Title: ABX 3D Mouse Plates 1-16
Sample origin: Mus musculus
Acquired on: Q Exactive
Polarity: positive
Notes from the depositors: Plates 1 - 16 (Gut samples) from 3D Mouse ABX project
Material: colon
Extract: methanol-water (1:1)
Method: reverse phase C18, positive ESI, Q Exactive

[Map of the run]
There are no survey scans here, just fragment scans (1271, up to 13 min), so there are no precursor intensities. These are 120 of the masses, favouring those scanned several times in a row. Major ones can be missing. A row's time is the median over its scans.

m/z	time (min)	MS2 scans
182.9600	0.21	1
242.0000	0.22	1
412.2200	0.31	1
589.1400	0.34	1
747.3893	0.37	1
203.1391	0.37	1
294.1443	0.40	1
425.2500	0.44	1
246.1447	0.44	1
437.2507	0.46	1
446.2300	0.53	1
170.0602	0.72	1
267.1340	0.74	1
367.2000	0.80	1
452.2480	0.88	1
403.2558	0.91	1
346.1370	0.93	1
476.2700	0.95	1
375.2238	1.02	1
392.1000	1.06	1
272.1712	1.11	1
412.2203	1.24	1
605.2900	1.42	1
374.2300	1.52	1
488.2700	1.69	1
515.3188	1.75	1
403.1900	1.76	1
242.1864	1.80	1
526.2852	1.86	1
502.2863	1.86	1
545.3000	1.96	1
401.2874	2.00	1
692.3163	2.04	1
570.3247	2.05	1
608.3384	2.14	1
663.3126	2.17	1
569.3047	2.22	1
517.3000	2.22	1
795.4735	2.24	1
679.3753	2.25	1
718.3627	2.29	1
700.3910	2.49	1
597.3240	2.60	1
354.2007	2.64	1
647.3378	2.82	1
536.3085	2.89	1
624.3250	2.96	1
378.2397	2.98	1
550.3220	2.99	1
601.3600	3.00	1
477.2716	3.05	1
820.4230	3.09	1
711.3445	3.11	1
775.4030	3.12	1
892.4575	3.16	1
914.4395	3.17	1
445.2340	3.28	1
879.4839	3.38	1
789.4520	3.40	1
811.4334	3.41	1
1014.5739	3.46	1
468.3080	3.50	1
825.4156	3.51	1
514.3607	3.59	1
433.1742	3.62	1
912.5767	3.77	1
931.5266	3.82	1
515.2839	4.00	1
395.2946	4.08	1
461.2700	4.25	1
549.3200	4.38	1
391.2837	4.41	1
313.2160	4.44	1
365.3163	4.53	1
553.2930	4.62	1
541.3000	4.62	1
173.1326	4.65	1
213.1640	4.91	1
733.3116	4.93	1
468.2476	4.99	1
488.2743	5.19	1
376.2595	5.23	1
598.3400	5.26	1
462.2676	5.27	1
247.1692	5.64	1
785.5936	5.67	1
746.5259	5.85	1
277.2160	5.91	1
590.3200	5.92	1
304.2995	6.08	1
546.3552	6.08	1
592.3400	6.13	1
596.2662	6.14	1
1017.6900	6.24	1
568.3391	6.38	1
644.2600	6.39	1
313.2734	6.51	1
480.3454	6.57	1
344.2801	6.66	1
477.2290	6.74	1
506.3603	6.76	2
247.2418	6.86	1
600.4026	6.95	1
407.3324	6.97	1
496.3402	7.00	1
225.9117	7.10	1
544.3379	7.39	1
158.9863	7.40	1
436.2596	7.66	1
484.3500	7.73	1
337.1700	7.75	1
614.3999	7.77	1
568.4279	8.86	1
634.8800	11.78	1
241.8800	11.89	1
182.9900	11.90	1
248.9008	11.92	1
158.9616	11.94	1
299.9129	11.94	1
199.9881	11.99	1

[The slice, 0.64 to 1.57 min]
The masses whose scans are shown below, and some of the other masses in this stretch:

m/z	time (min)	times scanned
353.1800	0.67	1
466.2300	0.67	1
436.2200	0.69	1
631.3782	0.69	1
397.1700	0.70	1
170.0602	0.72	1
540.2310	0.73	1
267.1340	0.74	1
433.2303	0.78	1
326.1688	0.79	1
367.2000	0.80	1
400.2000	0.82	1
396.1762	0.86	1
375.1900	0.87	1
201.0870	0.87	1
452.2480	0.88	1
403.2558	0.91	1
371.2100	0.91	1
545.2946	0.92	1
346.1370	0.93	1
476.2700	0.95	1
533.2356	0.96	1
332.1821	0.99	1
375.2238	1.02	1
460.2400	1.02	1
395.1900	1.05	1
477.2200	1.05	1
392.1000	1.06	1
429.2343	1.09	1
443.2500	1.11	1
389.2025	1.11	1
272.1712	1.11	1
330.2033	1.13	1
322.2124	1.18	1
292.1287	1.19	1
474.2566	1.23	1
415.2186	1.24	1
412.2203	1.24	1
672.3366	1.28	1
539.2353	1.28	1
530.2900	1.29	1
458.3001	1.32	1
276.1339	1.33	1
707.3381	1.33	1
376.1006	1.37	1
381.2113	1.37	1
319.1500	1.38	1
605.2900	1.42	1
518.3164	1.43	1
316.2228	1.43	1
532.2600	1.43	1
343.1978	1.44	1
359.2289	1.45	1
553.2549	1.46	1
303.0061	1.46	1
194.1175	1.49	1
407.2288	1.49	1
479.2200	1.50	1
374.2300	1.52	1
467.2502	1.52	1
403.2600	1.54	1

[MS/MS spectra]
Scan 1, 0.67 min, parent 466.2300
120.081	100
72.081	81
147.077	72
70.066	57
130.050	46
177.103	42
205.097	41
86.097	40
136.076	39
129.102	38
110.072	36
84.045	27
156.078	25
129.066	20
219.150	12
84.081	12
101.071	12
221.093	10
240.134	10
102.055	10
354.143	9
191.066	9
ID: Ion formula C21H32N5O7+; adduct and structure open. This ion alone may not settle the call.
Annotated peaks: 240.134 C11H18N3O3+; 221.093 C11H13N2O3+; 219.150 C13H19N2O+; 205.097 C11H13N2O2+; 191.066 C6H11N2O5+; 177.103 C10H13N2O+; 156.078 C6H10N3O2+; 147.077 C5H11N2O3+; 136.076 C8H10NO+; 130.050 C5H8NO3+; 129.102 C6H13N2O+; 129.066 C5H9N2O2+; 120.081 C8H10N+; 110.072 C5H8N3+; 102.055 C4H8NO2+; 101.071 C4H9N2O+; 86.097 C5H12N+; 84.081 C5H10N+; 84.045 C4H6NO+; 72.081 C4H10N+; 70.066 C4H8N+

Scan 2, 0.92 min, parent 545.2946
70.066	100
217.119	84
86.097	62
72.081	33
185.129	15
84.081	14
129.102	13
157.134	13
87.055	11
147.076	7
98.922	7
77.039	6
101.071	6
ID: Ion formula C23H41N6O9+; adduct and structure open.
Annotated peaks: 217.119 C9H17N2O4+; 185.129 C9H17N2O2+; 157.134 C8H17N2O+; 147.076 C5H11N2O3+; 129.102 C6H13N2O+; 101.071 C4H9N2O+; 87.055 C3H7N2O+; 86.097 C5H12N+; 84.081 C5H10N+; 77.039 C6H5+; 72.081 C4H10N+; 70.066 C4H8N+

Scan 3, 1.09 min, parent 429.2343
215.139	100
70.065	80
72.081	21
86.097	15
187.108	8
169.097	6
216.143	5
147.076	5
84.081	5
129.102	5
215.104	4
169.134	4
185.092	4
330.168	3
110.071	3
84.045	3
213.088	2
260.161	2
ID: Ion C19H33N4O7+, likely [M+H]+ of C19H32N4O7; structure open.
Ranked candidates for C19H32N4O7 [M+H]+: CC(C)C(N)C(=O)NC(CC(=O)O)C(=O)N1CCCC1C(=O)NC(C(=O)O)C(C)C (in silico) 22%; something else 78%
Annotated peaks: 215.139 C10H19N2O3+; 215.104 C9H15N2O4+; 187.108 C8H15N2O3+; 169.097 C8H13N2O2+; 147.076 C5H11N2O3+; 129.102 C6H13N2O+; 86.097 C5H12N+; 84.081 C5H10N+; 72.081 C4H10N+; 70.065 C4H8N+

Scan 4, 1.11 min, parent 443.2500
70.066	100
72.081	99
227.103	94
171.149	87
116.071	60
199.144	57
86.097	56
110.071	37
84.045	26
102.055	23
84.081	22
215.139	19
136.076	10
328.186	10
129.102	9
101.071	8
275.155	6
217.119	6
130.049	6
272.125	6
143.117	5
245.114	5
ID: Ion C20H35N4O7+, likely [M+H]+ of C20H34N4O7; structure open. Class: Carboxylic acids and derivatives.
Ranked candidates for C20H34N4O7 [M+H]+: CC(C)C(N)C(=O)NC(C(=O)NC(CCC(=O)O)C(=O)N1CCCC1C(=O)O)C(C)C (in silico) 18%; something else 82%
Annotated peaks: 328.186 C15H26N3O5+; 272.125 C11H18N3O5+; 245.114 C10H17N2O5+; 227.103 C10H15N2O4+; 217.119 C9H17N2O4+; 215.139 C10H19N2O3+; 199.144 C10H19N2O2+; 171.149 C9H19N2O+; 143.117 C7H15N2O+; 136.076 C8H10NO+; 129.102 C6H13N2O+; 116.071 C5H10NO2+; 110.071 C5H8N3+; 102.055 C4H8NO2+; 101.071 C4H9N2O+; 86.097 C5H12N+; 84.081 C5H10N+; 84.045 C4H6NO+; 72.081 C4H10N+; 70.066 C4H8N+

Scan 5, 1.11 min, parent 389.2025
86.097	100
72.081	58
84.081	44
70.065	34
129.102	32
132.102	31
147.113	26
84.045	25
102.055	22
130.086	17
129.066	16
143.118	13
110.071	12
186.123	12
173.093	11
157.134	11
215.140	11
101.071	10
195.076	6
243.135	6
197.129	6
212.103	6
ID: Ion C16H29N4O7+, likely [M+H]+ of C16H28N4O7; structure open.
Ranked candidates for C16H28N4O7 [M+H]+: Gln-Glu-Ile, CCC(C)C(NC(=O)C(CCC(=O)O)NC(=O)C(N)CCC(N)=O)C(=O)O 6%; Glu-Gln-Ile, CCC(C)C(NC(=O)C(CCC(N)=O)NC(=O)C(N)CCC(=O)O)C(=O)O 4%; something else 90%
Annotated peaks: 243.135 C11H19N2O4+; 215.140 C10H19N2O3+; 212.103 C9H14N3O3+; 197.129 C10H17N2O2+; 195.076 C9H11N2O3+; 186.123 C8H16N3O2+; 173.093 C7H13N2O3+; 157.134 C8H17N2O+; 147.113 C6H15N2O2+; 143.118 C7H15N2O+; 132.102 C6H14NO2+; 130.086 C6H12NO2+; 129.102 C6H13N2O+; 129.066 C5H9N2O2+; 110.071 C5H8N3+; 102.055 C4H8NO2+; 101.071 C4H9N2O+; 86.097 C5H12N+; 84.081 C5H10N+; 84.045 C4H6NO+; 72.081 C4H10N+; 70.065 C4H8N+

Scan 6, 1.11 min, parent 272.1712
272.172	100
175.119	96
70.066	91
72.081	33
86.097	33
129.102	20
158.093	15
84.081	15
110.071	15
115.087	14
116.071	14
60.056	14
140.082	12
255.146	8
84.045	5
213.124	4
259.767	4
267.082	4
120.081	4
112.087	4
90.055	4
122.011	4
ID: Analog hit: isoleucylarginine | CCC(C)C(N)C(=O)NC(CCCN=C(N)N)C(=O)O | [M+H]+ | delta -16.0313 | -CH4. So [M+H]+ of C11H21N5O3. The formula is firmer than the structure.
Annotated peaks: 272.172 C11H22N5O3+ precursor; 255.146 C11H19N4O3+ (NH3 lost); 213.124 C10H17N2O3+ (CH5N3 lost); 175.119 C6H15N4O2+ (C5H7NO lost); 158.093 C6H12N3O2+; 140.082 C6H10N3O+; 129.102 C6H13N2O+; 120.081 C8H10N+; 116.071 C5H10NO2+; 115.087 C5H11N2O+; 112.087 C5H10N3+; 110.071 C5H8N3+; 86.097 C5H12N+; 84.081 C5H10N+; 84.045 C4H6NO+; 72.081 C4H10N+; 70.066 C4H8N+

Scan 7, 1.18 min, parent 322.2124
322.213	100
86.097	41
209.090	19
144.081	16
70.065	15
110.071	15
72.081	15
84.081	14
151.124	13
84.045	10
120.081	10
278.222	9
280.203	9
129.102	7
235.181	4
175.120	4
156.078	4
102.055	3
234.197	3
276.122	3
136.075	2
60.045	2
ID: Ion formula C17H28N3O3+; adduct and structure open.
Annotated peaks: 322.213 C17H28N3O3+ precursor; 280.203 C15H26N3O2+ (C2H2O lost); 278.222 C16H28N3O+ (CO2 lost); 235.181 C14H23N2O+ (C3H5NO2 lost); 234.197 C14H24N3+ (C3H4O3 lost); 156.078 C6H10N3O2+; 151.124 C9H15N2+; 144.081 C10H10N+; 136.075 C8H10NO+; 129.102 C6H13N2O+; 120.081 C8H10N+; 110.071 C5H8N3+; 102.055 C4H8NO2+; 86.097 C5H12N+; 84.081 C5H10N+; 84.045 C4H6NO+; 72.081 C4H10N+; 70.065 C4H8N+; 60.045 C2H6NO+

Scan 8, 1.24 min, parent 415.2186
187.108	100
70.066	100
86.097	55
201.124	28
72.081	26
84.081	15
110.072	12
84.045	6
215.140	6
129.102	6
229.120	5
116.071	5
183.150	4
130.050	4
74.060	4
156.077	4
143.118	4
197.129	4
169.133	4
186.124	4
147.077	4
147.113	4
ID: Ion C18H31N4O7+, likely [M+H]+ of C18H30N4O7; structure open.
Annotated peaks: 215.140 C10H19N2O3+; 201.124 C9H17N2O3+; 187.108 C8H15N2O3+; 183.150 C10H19N2O+; 156.077 C6H10N3O2+; 130.050 C5H8NO3+; 129.102 C6H13N2O+; 116.071 C5H10NO2+; 110.072 C5H8N3+; 86.097 C5H12N+; 84.081 C5H10N+; 84.045 C4H6NO+; 74.060 C3H8NO+; 72.081 C4H10N+; 70.066 C4H8N+

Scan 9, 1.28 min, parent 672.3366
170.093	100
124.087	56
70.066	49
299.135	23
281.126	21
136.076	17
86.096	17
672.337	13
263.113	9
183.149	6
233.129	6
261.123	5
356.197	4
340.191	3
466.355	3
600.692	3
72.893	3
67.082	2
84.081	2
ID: Ion formula C32H46N7O9+; adduct and structure open.
Annotated peaks: 672.337 C32H46N7O9+ precursor; 356.197 C20H26N3O3+; 281.126 C12H17N4O4+; 261.123 C14H17N2O3+; 233.129 C13H17N2O2+; 183.149 C10H19N2O+; 170.093 C7H12N3O2+; 136.076 C8H10NO+; 124.087 C6H10N3+; 86.096 C5H12N+; 70.066 C4H8N+

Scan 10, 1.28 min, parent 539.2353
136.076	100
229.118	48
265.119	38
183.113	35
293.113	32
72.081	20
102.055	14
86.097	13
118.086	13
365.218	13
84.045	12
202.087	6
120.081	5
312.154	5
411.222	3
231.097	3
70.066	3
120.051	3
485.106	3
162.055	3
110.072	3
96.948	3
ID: Ion C24H35N4O10+, likely [M+H]+ of C24H34N4O10; structure open.
Ranked candidates for C24H34N4O10 [M+H]+: CC(C)C(NC(=O)C(CCC(=O)O)NC(=O)C(Cc1ccc(O)cc1)NC(=O)C(N)CCC(=O)O)C(=O)O (in silico) 7%; CC(C)C(NC(=O)C(CCC(=O)O)NC(=O)C(CCC(=O)O)NC(=O)C(N)Cc1ccc(O)cc1)C(=O)O (in silico) 6%; CC(C)C(NC(=O)C(CCC(=O)O)NC(=O)C(N)Cc1ccc(O)cc1)C(=O)NC(CCC(=O)O)C(=O)O (in silico) 3%; something else 84%
Annotated peaks: 293.113 C14H17N2O5+; 265.119 C13H17N2O4+; 229.118 C10H17N2O4+; 202.087 C12H12NO2+; 183.113 C9H15N2O2+; 136.076 C8H10NO+; 120.081 C8H10N+; 118.086 C5H12NO2+; 102.055 C4H8NO2+; 86.097 C5H12N+; 84.045 C4H6NO+; 72.081 C4H10N+

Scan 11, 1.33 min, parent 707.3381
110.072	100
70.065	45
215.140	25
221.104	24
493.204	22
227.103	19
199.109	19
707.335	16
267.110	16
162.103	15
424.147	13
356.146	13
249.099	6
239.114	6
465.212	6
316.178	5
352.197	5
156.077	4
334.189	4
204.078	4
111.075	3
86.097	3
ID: Ion C31H47N8O11+, likely [M+H]+ of C31H46N8O11; structure open.
Ranked candidates for C31H46N8O11 [M+H]+: CC(C)C(NC(=O)C1CCCN1C(=O)C(Cc1cnc[nH]1)NC(=O)C(CCC(=O)O)NC(=O)C(CCC(=O)O)NC(=O)C1CCCN1)C(=O)O (in silico) 19%; something else 81%
Annotated peaks: 707.335 C31H47N8O11+ precursor; 493.204 C21H29N6O8+; 424.147 C17H22N5O8+; 316.178 C16H22N5O2+; 249.099 C11H13N4O3+; 221.104 C10H13N4O2+; 215.140 C10H19N2O3+; 199.109 C9H15N2O3+; 162.103 C9H12N3+; 156.077 C6H10N3O2+; 110.072 C5H8N3+; 70.065 C4H8N+

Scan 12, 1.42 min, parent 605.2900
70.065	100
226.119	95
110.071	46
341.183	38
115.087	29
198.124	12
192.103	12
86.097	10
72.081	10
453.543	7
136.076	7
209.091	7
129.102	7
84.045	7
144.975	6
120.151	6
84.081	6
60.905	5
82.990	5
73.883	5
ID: Ion C28H41N6O9+, likely [M+H]+ of C28H40N6O9; structure open. Class: Polypeptides.
Ranked candidates for C28H40N6O9 [M+H]+: CC(O)C(N)C(=O)NC(Cc1ccc(O)cc1)C(=O)N1CCCC1C(=O)NC(CCC(N)=O)C(=O)N1CCCC1C(=O)O (in silico) 8%; CC(O)C(NC(=O)C(N)Cc1ccc(O)cc1)C(=O)N1CCCC1C(=O)NC(CCC(N)=O)C(=O)N1CCCC1C(=O)O (in silico) 4%; something else 88%
Annotated peaks: 226.119 C10H16N3O3+; 198.124 C9H16N3O2+; 192.103 C11H14NO2+; 136.076 C8H10NO+; 129.102 C6H13N2O+; 115.087 C5H11N2O+; 110.071 C5H8N3+; 86.097 C5H12N+; 84.081 C5H10N+; 84.045 C4H6NO+; 72.081 C4H10N+; 70.065 C4H8N+

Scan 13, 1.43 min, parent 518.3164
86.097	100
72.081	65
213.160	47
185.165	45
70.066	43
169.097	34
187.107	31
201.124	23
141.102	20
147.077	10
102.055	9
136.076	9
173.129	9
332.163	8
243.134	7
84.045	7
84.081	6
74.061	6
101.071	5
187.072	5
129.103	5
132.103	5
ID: Ion formula probably C23H44N5O8+.
Annotated peaks: 243.134 C11H19N2O4+; 213.160 C11H21N2O2+; 201.124 C9H17N2O3+; 187.072 C7H11N2O4+; 185.165 C10H21N2O+; 173.129 C8H17N2O2+; 169.097 C8H13N2O2+; 147.077 C5H11N2O3+; 141.102 C7H13N2O+; 136.076 C8H10NO+; 132.103 C6H14NO2+; 129.103 C6H13N2O+; 102.055 C4H8NO2+; 101.071 C4H9N2O+; 86.097 C5H12N+; 84.081 C5H10N+; 84.045 C4H6NO+; 74.061 C3H8NO+; 72.081 C4H10N+; 70.066 C4H8N+

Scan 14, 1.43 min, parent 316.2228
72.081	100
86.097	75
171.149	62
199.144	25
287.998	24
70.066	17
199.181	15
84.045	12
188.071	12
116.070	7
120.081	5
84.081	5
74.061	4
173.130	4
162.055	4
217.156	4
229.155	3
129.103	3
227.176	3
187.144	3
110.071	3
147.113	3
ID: Ion C15H30N3O4+, likely [M+H]+ of C15H29N3O4; structure open.
Ranked candidates for C15H29N3O4 [M+H]+: CC(C)C(N)C(=O)NC(C(=O)NC(C(=O)O)C(C)C)C(C)C 25%; something else 75%
Annotated peaks: 199.181 C11H23N2O+; 199.144 C10H19N2O2+; 171.149 C9H19N2O+; 120.081 C8H10N+; 116.070 C5H10NO2+; 86.097 C5H12N+; 84.081 C5H10N+; 84.045 C4H6NO+; 74.061 C3H8NO+; 72.081 C4H10N+; 70.066 C4H8N+

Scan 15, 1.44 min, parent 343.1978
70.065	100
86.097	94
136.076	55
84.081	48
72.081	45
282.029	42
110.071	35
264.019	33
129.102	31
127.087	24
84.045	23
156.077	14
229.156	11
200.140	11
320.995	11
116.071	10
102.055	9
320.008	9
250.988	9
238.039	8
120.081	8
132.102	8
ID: Ion C15H27N4O5+, likely [M+H]+ of C15H26N4O5; structure open.
Annotated peaks: 229.156 C11H21N2O3+; 200.140 C9H18N3O2+; 156.077 C6H10N3O2+; 136.076 C8H10NO+; 132.102 C6H14NO2+; 129.102 C6H13N2O+; 127.087 C6H11N2O+; 120.081 C8H10N+; 116.071 C5H10NO2+; 110.071 C5H8N3+; 102.055 C4H8NO2+; 86.097 C5H12N+; 84.081 C5H10N+; 84.045 C4H6NO+; 72.081 C4H10N+; 70.065 C4H8N+

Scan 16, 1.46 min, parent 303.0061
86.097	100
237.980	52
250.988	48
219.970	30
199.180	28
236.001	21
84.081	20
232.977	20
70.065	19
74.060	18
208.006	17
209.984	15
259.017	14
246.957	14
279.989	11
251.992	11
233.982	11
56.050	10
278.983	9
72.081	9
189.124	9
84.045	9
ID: Likely iron adduct ion: FeC12H11N2O4+.

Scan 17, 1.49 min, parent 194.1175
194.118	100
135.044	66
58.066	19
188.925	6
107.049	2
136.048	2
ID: Tentatively (4-carboxyphenyl)methyl-trimethylazanium, C[N+](C)(C)Cc1ccc(C(=O)O)cc1 (C11H16NO2, [M]+).
Ranked candidates for C11H16NO2 [M]+: (4-carboxyphenyl)methyl-trimethylazanium, C[N+](C)(C)Cc1ccc(C(=O)O)cc1 57%; (3-carboxyphenyl)methyl-trimethylazanium, C[N+](C)(C)Cc1cccc(C(=O)O)c1 6%; something else 37%
Annotated peaks: 194.118 C11H16NO2+ precursor; 135.044 C8H7O2+ (C3H9N lost); 58.066 C3H8N+

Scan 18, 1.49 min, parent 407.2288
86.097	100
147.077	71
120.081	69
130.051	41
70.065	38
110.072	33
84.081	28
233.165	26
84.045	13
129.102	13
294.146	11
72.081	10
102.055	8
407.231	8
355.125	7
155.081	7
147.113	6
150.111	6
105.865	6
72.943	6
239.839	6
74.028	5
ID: Tentatively Leu-Phe-Gln, CC(C)CC(N)C(=O)NC(Cc1ccccc1)C(=O)NC(CCC(N)=O)C(=O)O or a related isomer (C20H30N4O5, [M+H]+). Class: Polypeptides.
Ranked candidates for C20H30N4O5 [M+H]+: Leu-Phe-Gln, CC(C)CC(N)C(=O)NC(Cc1ccccc1)C(=O)NC(CCC(N)=O)C(=O)O 21%; Ile-Phe-Gln, CCC(C)C(N)C(=O)NC(Cc1ccccc1)C(=O)NC(CCC(N)=O)C(=O)O 18%; something else 61%
Annotated peaks: 407.231 C20H31N4O5+ precursor; 294.146 C14H20N3O4+; 233.165 C14H21N2O+; 155.081 C7H11N2O2+; 147.113 C6H15N2O2+; 147.077 C5H11N2O3+; 130.051 C5H8NO3+; 129.102 C6H13N2O+; 120.081 C8H10N+; 110.072 C5H8N3+; 102.055 C4H8NO2+; 86.097 C5H12N+; 84.081 C5H10N+; 84.045 C4H6NO+; 72.081 C4H10N+; 70.065 C4H8N+

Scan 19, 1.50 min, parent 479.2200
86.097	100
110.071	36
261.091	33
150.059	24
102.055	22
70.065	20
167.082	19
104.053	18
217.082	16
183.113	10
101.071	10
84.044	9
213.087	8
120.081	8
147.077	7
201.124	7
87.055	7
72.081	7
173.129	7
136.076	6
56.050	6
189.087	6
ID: Ion formula probably C19H32N6NaO7+. This ion alone may not settle the call.
Annotated peaks: 217.082 C8H13N2O5+; 201.124 C9H17N2O3+; 183.113 C9H15N2O2+; 173.129 C8H17N2O2+; 167.082 C8H11N2O2+; 147.077 C5H11N2O3+; 136.076 C8H10NO+; 120.081 C8H10N+; 110.071 C5H8N3+; 102.055 C4H8NO2+; 101.071 C4H9N2O+; 87.055 C3H7N2O+; 86.097 C5H12N+; 84.044 C4H6NO+; 72.081 C4H10N+; 70.065 C4H8N+; 56.050 C3H6N+

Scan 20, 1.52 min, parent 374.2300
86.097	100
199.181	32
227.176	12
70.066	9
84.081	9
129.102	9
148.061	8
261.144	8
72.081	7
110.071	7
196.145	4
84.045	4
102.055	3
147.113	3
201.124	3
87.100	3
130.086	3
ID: Tentatively Ile-Ile-Glu, CCC(C)C(N)C(=O)NC(C(=O)NC(CCC(=O)O)C(=O)O)C(C)CC or a related isomer (C17H31N3O6, [M+H]+).
Ranked candidates for C17H31N3O6 [M+H]+: Ile-Ile-Glu, CCC(C)C(N)C(=O)NC(C(=O)NC(CCC(=O)O)C(=O)O)C(C)CC 16%; Leu-Leu-Glu, CC(C)CC(N)C(=O)NC(CC(C)C)C(=O)NC(CCC(=O)O)C(=O)O 10%; Ile-Leu-Glu, CCC(C)C(N)C(=O)NC(CC(C)C)C(=O)NC(CCC(=O)O)C(=O)O 7%; Leu-Ile-Glu, CCC(C)C(NC(=O)C(N)CC(C)C)C(=O)NC(CCC(=O)O)C(=O)O 5%; something else 62%
Annotated peaks: 261.144 C11H21N2O5+; 227.176 C12H23N2O2+; 199.181 C11H23N2O+; 196.145 C10H18N3O+; 148.061 C5H10NO4+; 129.102 C6H13N2O+; 110.071 C5H8N3+; 86.097 C5H12N+; 84.081 C5H10N+; 72.081 C4H10N+; 70.066 C4H8N+

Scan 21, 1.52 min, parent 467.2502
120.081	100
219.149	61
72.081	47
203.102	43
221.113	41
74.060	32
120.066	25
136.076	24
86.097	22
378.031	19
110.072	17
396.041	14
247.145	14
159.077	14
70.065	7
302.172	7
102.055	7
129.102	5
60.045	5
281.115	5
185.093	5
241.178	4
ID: Ion C22H35N4O7+, likely [M+H]+ of C22H34N4O7; structure open. Class: Polypeptides.
Ranked candidates for C22H34N4O7 [M+H]+: CC(C)C(NC(=O)C(N)Cc1ccccc1)C(=O)NC(C(=O)NC(C(=O)O)C(C)O)C(C)O (in silico) 11%; CC(C)C(N)C(=O)NC(Cc1ccccc1)C(=O)NC(C(=O)NC(C(=O)O)C(C)O)C(C)O (in silico) 6%; something else 83%
Annotated peaks: 302.172 C13H24N3O5+; 247.145 C14H19N2O2+; 221.113 C8H17N2O5+; 219.149 C13H19N2O+; 203.102 C8H15N2O4+; 185.093 C8H13N2O3+; 159.077 C6H11N2O3+; 136.076 C8H10NO+; 129.102 C6H13N2O+; 120.081 C8H10N+; 120.066 C4H10NO3+; 110.072 C5H8N3+; 102.055 C4H8NO2+; 86.097 C5H12N+; 74.060 C3H8NO+; 72.081 C4H10N+; 70.065 C4H8N+; 60.045 C2H6NO+

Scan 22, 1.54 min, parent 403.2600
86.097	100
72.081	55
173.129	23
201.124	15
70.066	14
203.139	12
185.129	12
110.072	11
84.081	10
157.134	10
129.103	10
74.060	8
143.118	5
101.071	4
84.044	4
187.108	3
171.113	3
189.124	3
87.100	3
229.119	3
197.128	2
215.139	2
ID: By mass alone: 157.134 C8H17N2O+, 129.103 C6H13N2O+, 86.097 C5H12N+, 84.081 C5H10N+, 74.060 C3H8NO+, 72.081 C4H10N+, 70.066 C4H8N+. Often a marker: 86.097 (leucine or isoleucine immonium); isomers are possible. Candidate ion formulas, none certain: C23H35N2O4+, score 0.43. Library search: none.

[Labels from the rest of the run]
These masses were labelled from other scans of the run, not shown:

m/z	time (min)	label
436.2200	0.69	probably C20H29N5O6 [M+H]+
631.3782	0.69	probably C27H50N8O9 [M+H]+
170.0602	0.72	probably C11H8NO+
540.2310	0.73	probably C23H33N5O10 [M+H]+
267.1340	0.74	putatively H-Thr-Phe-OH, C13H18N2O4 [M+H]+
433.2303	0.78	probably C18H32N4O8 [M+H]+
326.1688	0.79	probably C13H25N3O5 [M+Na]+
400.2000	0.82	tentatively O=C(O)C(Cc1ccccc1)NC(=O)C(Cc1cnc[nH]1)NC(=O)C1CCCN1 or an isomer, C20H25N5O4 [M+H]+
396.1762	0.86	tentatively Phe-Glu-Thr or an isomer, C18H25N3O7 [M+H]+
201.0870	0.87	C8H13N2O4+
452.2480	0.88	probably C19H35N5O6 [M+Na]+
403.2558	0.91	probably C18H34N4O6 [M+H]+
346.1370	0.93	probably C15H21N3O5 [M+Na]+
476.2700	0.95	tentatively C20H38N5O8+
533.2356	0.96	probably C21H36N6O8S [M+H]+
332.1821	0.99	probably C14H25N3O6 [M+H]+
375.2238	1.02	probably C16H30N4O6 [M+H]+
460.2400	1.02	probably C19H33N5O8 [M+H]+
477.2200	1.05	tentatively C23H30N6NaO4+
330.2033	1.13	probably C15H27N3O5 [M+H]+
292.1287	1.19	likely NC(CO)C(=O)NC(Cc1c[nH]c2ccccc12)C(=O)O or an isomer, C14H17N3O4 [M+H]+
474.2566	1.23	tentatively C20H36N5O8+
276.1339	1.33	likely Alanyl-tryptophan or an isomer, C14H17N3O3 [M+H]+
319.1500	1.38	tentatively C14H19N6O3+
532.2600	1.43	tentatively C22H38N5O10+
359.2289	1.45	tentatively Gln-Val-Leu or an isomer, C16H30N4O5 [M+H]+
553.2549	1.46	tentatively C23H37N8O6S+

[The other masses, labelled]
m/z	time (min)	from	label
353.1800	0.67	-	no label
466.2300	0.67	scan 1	probably C21H32N5O7+
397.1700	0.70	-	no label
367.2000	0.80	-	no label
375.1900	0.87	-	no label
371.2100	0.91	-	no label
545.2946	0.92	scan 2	C23H41N6O9+
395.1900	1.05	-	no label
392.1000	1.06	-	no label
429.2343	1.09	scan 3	probably C19H32N4O7 [M+H]+
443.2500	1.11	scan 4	probably C20H34N4O7 [M+H]+
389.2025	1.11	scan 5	probably C16H28N4O7 [M+H]+
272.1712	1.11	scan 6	probably C11H21N5O3 [M+H]+
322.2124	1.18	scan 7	C17H28N3O3+
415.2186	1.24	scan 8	probably C18H30N4O7 [M+H]+
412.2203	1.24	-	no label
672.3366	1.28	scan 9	C32H46N7O9+
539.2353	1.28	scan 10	probably C24H34N4O10 [M+H]+
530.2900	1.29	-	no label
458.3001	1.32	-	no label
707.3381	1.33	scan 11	probably C31H46N8O11 [M+H]+
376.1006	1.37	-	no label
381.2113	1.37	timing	probably [M+Na]+ of the molecule that gives 359.2289 (tentatively Gln-Val-Leu or an isomer)
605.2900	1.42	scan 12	probably C28H40N6O9 [M+H]+
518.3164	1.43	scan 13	tentatively C23H44N5O8+
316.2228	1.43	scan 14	probably C15H29N3O4 [M+H]+
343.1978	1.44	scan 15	probably C15H26N4O5 [M+H]+
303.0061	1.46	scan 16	probably an iron adduct ion
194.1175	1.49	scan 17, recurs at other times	tentatively (4-carboxyphenyl)methyl-trimethylazanium, C11H16NO2 [M]+, usually a lab contaminant (perhaps background, or a peak's tail)
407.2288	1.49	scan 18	tentatively Leu-Phe-Gln or an isomer, C20H30N4O5 [M+H]+
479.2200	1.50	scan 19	tentatively C19H32N6NaO7+
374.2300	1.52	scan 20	tentatively Ile-Ile-Glu or an isomer, C17H31N3O6 [M+H]+
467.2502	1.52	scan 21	probably C22H34N4O7 [M+H]+
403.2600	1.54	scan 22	no label

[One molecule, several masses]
- At 1.45 min, 2 masses probably come from one molecule, tentatively Gln-Val-Leu or an isomer (C16H30N4O5): 359.2289 [M+H]+ and 381.2113 [M+Na]+.